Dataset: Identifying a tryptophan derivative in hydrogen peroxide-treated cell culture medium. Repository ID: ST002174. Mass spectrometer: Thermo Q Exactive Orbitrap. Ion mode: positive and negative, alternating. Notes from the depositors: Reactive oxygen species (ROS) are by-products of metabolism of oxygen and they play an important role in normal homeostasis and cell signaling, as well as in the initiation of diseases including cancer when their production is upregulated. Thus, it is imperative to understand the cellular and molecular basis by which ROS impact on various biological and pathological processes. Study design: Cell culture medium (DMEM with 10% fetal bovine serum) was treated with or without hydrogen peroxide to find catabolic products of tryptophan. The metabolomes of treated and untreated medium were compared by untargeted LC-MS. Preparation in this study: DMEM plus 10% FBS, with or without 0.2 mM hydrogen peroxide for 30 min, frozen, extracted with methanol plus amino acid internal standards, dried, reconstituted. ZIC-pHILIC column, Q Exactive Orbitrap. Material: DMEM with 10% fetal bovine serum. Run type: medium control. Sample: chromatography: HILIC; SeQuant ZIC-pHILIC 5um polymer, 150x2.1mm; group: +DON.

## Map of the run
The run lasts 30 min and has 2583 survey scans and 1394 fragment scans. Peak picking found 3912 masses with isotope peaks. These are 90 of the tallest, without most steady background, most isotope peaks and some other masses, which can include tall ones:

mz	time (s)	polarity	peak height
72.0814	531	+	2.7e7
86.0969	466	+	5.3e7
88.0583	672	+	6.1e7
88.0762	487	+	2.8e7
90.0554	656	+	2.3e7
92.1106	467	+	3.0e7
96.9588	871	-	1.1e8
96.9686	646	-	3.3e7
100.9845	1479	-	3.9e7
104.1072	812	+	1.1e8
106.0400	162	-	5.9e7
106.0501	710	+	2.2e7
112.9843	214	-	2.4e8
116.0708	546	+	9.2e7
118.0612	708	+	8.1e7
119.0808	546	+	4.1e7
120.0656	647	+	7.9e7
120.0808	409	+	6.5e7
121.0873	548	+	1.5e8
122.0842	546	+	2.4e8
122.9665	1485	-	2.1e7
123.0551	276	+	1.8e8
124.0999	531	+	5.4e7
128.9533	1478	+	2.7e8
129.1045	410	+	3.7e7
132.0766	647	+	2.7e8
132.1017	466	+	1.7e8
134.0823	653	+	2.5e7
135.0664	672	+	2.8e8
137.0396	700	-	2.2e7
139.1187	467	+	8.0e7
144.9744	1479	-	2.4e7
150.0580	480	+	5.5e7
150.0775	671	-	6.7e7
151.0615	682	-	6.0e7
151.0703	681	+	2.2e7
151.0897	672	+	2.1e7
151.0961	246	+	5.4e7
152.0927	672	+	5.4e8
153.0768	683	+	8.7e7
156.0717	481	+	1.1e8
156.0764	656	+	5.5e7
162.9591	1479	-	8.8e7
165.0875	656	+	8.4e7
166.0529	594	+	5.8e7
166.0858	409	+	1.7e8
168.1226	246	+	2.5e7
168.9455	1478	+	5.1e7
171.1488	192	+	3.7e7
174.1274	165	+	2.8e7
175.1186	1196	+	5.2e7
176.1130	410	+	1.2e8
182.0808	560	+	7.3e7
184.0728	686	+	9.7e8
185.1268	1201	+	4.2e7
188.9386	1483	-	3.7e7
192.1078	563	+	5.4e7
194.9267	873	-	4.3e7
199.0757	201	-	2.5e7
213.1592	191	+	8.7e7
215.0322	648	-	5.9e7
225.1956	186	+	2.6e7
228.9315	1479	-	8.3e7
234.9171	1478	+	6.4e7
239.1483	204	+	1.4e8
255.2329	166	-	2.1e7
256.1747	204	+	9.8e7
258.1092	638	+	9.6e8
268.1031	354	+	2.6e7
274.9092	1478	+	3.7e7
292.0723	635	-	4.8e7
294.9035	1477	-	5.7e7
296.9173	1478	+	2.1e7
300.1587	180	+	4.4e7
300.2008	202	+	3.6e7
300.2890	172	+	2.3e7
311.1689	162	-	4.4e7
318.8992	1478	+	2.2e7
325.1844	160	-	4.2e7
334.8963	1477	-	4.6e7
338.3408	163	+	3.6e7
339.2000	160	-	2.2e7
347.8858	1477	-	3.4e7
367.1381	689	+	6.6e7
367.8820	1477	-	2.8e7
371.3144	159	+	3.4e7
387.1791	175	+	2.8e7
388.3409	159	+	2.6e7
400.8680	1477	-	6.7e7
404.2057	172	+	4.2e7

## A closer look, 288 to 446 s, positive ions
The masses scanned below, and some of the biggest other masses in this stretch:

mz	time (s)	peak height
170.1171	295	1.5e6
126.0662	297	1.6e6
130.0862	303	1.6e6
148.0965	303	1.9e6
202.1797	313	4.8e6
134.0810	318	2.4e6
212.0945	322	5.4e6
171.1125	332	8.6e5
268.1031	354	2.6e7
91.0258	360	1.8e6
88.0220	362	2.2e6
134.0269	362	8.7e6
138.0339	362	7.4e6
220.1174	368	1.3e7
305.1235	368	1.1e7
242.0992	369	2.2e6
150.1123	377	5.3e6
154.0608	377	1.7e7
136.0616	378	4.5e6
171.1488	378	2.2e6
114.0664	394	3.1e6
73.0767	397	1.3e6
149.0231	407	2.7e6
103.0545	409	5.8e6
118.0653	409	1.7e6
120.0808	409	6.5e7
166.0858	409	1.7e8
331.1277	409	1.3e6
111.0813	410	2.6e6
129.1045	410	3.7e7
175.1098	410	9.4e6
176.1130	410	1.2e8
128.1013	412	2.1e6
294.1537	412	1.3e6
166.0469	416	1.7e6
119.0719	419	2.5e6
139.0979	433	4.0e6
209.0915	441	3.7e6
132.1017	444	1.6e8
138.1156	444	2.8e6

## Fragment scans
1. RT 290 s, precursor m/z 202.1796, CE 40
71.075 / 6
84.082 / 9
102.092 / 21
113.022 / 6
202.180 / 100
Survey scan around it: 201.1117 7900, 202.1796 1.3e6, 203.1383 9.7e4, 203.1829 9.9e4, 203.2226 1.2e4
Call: Ion C11H24NO2+, likely [M+H]+ of C11H23NO2; structure open.
Annotated peaks: 202.180: precursor; 102.092: C5H12NO+; 84.082: C5H10N+
Candidates for C11H23NO2 [M+H]+, with the chance of each: 4-Hydroxy-1-(2-hydroxyethyl)-2,2,6,6-tetramethylpiperidine, CC1(C)CC(O)CC(C)(C)N1CCO, p=0.46; not listed, p=0.54

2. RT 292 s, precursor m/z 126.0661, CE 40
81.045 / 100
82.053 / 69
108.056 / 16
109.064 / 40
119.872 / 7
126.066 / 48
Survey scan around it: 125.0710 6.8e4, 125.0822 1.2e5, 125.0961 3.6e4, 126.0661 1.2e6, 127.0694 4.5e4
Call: [M+H]+ of C5H7N3O; best candidate, uncertain: (NE)-N-[2-(1H-imidazol-5-yl)ethylidene]hydroxylamine, ON=CCc1cnc[nH]1.
Annotated peaks: 126.066: precursor; 109.064: C5H7N3+•; 108.056: C5H6N3+; 81.045: C4H5N2+
Candidates for C5H7N3O [M+H]+, with the chance of each: (NE)-N-[2-(1H-imidazol-5-yl)ethylidene]hydroxylamine, ON=CCc1cnc[nH]1, p=0.56; not listed, p=0.44

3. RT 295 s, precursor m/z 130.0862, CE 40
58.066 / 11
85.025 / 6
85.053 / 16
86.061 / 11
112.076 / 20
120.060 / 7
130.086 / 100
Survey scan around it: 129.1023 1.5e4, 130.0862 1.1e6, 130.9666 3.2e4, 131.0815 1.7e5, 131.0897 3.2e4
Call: Ion formula C6H12NO2+; adduct and structure open.
Annotated peaks: 130.086: precursor; 112.076: C6H10NO+; 86.061: C4H8NO+; 58.066: C3H8N+

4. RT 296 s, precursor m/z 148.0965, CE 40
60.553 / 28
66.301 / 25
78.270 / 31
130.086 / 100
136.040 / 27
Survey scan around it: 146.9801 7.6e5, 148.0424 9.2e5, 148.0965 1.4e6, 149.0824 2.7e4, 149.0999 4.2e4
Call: Ion formula C6H14NO3+; adduct and structure open. This scan alone may not settle the call. Much of the strong signal is not assigned to this ion.

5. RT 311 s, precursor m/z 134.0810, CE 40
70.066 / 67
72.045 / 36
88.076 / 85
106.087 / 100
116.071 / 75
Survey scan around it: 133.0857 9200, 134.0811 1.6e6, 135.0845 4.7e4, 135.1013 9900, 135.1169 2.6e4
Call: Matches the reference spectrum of N,N-Bis(2-hydroxyethyl)formamide. Formula C5H11NO3, ion [M+H]+, structure O=CN(CCO)CCO.
Annotated peaks: 116.071: C5H10NO2+; 106.087: C4H12NO2+; 88.076: C4H10NO+; 72.045: C3H6NO+; 70.066: C4H8N+

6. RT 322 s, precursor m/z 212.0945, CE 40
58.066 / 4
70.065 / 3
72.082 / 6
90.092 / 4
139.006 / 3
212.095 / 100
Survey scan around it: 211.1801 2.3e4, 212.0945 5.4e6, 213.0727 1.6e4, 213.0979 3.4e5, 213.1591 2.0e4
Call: [M+H]+ of C7H17NO4S; best candidate, uncertain: C[N+](C)(CCO)CCCS(=O)(=O)[O-].
Annotated peaks: 212.095: precursor; 139.006: C3H7O4S+; 90.092: C4H12NO+; 72.082: C4H10N+; 70.065: C4H8N+; 58.066: C3H8N+
Candidates for C7H17NO4S [M+H]+, with the chance of each: C[N+](C)(CCO)CCCS(=O)(=O)[O-], p=0.58; 1-[2-(dimethylamino)ethoxy]ethyl methanesulfonate, CC(OCCN(C)C)OS(C)(=O)=O, p=0.09; not listed, p=0.33

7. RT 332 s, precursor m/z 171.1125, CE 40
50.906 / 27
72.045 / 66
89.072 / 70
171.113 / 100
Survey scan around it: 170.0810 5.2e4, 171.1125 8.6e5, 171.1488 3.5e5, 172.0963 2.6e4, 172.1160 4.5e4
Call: Ion C8H15N2O2+, likely [M+H]+ of C8H14N2O2; structure open.
Annotated peaks: 171.113: precursor; 89.072: C3H9N2O+; 72.045: C3H6NO+

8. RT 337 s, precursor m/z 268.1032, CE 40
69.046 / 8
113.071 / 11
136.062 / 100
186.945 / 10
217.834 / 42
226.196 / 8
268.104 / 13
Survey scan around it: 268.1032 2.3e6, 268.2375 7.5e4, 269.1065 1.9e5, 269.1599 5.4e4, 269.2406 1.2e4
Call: Best ion formula, uncertain: C10H14N5O4+.
Annotated peaks: 268.104: precursor; 136.062: C5H6N5+; 113.071: C5H9N2O+; 69.046: C3H5N2+
Candidates for C10H13N5O4 [M+H]+, with the chance of each: 2-(hydroxymethyl)-5-(2-imino-1H-purin-9-yl)oxolane-3,4-diol, N=c1nc2c(c[nH]1)ncn2C1OC(CO)C(O)C1O, p=0.10; Adenosine, Nc1ncnc2c1ncn2C1OC(CO)C(O)C1O, p=0.04; not listed, p=0.86

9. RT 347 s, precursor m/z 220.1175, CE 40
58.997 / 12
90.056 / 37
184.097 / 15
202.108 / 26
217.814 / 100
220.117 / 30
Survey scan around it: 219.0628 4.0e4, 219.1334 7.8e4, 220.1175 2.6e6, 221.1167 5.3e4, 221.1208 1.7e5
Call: Ion C9H18NO5+, likely [M+H]+ of C9H17NO5; structure open. Much of the strong signal is not assigned to this ion.

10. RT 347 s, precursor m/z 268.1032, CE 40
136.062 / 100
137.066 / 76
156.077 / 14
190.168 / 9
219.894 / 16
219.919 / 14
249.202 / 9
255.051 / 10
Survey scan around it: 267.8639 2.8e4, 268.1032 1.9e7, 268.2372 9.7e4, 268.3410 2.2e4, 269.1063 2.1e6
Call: [M+H]+ of C10H13N5O4; a weak lead is Adenosine, Nc1ncnc2c1ncn2C1OC(CO)C(O)C1O or something close to it.
Annotated peaks: 156.077: C6H10N3O2+; 136.062: C5H6N5+
Candidates for C10H13N5O4 [M+H]+, with the chance of each: Adenosine, Nc1ncnc2c1ncn2C1OC(CO)C(O)C1O, p=0.46; not listed, p=0.54

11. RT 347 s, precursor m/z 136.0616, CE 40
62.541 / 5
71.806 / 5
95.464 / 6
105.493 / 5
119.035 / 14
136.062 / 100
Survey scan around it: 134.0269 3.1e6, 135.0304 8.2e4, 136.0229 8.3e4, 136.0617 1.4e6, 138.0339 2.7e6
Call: Ion formula C5H6N5+; adduct and structure open. This scan alone may not settle the call.

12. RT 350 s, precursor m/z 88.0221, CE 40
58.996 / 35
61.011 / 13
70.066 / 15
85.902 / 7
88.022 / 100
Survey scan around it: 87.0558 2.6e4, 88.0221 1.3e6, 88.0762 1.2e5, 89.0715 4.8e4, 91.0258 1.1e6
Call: Best ion formula, uncertain: C3H6NS+.
Annotated peaks: 88.022: precursor; 61.011: C2H5S+; 58.996: C2H3S+

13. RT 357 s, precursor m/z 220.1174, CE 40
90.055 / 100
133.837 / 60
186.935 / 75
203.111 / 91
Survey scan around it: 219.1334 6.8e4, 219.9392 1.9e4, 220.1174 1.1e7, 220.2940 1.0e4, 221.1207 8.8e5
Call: Ion C9H18NO5+, likely [M+H]+ of C9H17NO5; structure open.

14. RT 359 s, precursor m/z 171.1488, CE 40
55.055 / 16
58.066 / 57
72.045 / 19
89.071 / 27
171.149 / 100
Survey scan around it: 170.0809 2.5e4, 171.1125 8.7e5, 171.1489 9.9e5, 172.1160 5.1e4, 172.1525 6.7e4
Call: Ion C9H19N2O+, likely [M+H]+ of C9H18N2O; structure open.
Annotated peaks: 171.149: precursor; 89.071: C3H9N2O+; 72.045: C3H6NO+; 58.066: C3H8N+; 55.055: C4H7+

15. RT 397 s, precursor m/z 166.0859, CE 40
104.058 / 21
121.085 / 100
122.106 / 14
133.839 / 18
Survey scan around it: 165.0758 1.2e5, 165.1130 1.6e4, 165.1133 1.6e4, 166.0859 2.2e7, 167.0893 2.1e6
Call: Ion formula C9H12NO2+; adduct and structure open. Much of the strong signal is not assigned to this ion.

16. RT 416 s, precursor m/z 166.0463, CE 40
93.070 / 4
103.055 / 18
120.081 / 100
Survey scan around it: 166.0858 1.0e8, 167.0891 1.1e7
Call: No confident formula. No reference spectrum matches. The spectrum may be mixed.

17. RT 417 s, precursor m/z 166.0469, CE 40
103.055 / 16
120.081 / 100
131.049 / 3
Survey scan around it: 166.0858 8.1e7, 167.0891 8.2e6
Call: No confident formula. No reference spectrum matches. The spectrum may be mixed.

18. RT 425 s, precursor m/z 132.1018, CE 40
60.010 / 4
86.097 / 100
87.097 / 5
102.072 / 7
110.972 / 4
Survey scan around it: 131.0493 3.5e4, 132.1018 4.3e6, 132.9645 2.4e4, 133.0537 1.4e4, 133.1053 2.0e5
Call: Ion C6H14NO2+, likely [M+H]+ of C6H13NO2; structure open. Class: Carboxylic acids and derivatives.
Annotated peaks: 86.097: C5H12N+
Candidates for C6H13NO2 [M+H]+, with the chance of each: Leucine, CC(C)CC(N)C(=O)O, p=0.27; not listed, p=0.73

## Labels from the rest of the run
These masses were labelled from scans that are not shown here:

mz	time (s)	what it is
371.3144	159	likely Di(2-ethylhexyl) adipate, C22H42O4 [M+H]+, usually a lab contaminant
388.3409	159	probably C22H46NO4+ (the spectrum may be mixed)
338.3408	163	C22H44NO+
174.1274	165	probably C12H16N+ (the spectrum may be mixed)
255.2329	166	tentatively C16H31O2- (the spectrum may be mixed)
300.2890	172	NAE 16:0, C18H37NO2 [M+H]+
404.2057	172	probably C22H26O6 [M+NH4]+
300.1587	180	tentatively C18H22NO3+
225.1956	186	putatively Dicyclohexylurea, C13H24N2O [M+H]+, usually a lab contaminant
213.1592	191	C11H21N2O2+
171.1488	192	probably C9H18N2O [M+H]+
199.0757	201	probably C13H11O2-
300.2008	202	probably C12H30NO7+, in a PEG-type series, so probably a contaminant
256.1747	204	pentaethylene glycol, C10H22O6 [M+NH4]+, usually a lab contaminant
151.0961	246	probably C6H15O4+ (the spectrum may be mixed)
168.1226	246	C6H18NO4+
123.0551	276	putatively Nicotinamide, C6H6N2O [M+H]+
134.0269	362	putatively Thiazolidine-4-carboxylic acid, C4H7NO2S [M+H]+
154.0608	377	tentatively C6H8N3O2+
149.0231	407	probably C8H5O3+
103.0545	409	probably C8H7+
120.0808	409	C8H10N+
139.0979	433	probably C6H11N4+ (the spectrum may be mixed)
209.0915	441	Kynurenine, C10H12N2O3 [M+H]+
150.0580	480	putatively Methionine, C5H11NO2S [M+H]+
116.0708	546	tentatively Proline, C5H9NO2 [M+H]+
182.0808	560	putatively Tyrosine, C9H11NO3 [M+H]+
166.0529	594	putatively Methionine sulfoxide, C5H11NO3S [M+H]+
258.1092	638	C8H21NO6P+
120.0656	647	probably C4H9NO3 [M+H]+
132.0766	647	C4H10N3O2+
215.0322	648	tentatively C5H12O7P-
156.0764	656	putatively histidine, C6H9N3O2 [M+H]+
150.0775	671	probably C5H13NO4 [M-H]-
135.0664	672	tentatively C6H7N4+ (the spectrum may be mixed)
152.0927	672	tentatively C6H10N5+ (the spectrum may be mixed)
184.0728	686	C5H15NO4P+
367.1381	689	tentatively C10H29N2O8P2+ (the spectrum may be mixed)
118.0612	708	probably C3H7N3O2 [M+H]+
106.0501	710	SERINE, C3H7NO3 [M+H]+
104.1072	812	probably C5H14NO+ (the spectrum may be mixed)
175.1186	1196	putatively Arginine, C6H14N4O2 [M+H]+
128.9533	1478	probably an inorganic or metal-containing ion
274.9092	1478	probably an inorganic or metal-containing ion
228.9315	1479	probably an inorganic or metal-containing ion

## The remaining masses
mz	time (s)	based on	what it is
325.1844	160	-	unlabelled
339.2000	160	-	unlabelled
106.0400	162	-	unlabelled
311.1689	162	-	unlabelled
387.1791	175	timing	probably [M+H]+ of the molecule that gives 404.2057 (C22H26O6)
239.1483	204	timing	probably [M+H]+ of the molecule that gives 256.1747 (pentaethylene glycol), usually a lab contaminant
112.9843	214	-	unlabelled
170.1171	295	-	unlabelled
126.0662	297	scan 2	tentatively (NE)-N-[2-(1H-imidazol-5-yl)ethylidene]hydroxylamine, C5H7N3O [M+H]+
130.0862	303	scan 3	C6H12NO2+
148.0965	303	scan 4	probably C6H14NO3+ (the spectrum may be mixed)
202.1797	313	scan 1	probably C11H23NO2 [M+H]+
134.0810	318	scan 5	putatively N,N-Bis(2-hydroxyethyl)formamide, C5H11NO3 [M+H]+, usually a lab contaminant
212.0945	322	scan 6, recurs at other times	tentatively C[N+](C)(CCO)CCCS(=O)(=O)[O-], C7H17NO4S [M+H]+, usually a lab contaminant (perhaps background, or a peak's tail)
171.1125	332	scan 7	probably C8H14N2O2 [M+H]+
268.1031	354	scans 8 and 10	tentatively Adenosine or an isomer, C10H13N5O4 [M+H]+
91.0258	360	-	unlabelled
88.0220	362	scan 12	tentatively C3H6NS+
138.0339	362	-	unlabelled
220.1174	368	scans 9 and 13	probably C9H17NO5 [M+H]+ (the spectrum may be mixed)
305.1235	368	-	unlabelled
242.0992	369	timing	probably [M+Na]+ of the molecule that gives 220.1174 (C9H17NO5)
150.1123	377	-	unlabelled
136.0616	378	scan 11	probably C5H6N5+
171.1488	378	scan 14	probably C9H18N2O [M+H]+
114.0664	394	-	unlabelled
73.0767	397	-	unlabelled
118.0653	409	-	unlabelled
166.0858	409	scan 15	probably C9H12NO2+ (the spectrum may be mixed)
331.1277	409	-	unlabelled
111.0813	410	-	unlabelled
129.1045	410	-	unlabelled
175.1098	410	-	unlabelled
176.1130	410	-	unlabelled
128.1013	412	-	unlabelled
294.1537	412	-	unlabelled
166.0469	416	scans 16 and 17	unlabelled
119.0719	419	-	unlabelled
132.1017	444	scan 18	probably C6H13NO2 [M+H]+
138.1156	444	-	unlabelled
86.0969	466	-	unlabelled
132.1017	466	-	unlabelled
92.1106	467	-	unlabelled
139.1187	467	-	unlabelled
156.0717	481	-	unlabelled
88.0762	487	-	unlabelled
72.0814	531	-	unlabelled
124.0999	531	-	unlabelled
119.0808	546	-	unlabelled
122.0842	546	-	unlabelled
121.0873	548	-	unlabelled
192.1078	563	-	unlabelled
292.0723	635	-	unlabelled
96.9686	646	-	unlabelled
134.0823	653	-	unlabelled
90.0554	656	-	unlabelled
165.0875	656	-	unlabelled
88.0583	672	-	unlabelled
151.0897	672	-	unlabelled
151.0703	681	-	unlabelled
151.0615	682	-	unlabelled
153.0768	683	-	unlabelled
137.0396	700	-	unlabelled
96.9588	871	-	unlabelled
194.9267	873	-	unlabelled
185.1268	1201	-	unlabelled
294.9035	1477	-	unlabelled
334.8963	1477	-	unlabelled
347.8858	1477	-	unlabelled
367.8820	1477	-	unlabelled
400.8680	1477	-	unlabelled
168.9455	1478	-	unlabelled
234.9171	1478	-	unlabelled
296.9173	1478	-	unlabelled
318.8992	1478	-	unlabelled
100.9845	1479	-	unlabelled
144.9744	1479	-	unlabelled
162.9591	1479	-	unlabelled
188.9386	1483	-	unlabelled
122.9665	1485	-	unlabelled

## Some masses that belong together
- At 172 s, 2 masses probably come from one molecule, C22H26O6: 404.2057 [M+NH4]+ and 387.1791 [M+H]+.
- At 204 s, 2 masses probably come from one molecule, pentaethylene glycol (C10H22O6), usually a lab contaminant: 256.1747 [M+NH4]+ and 239.1483 [M+H]+.
- At 368 s, 2 masses probably come from one molecule, C9H17NO5: 220.1174 [M+H]+ and 242.0992 [M+Na]+.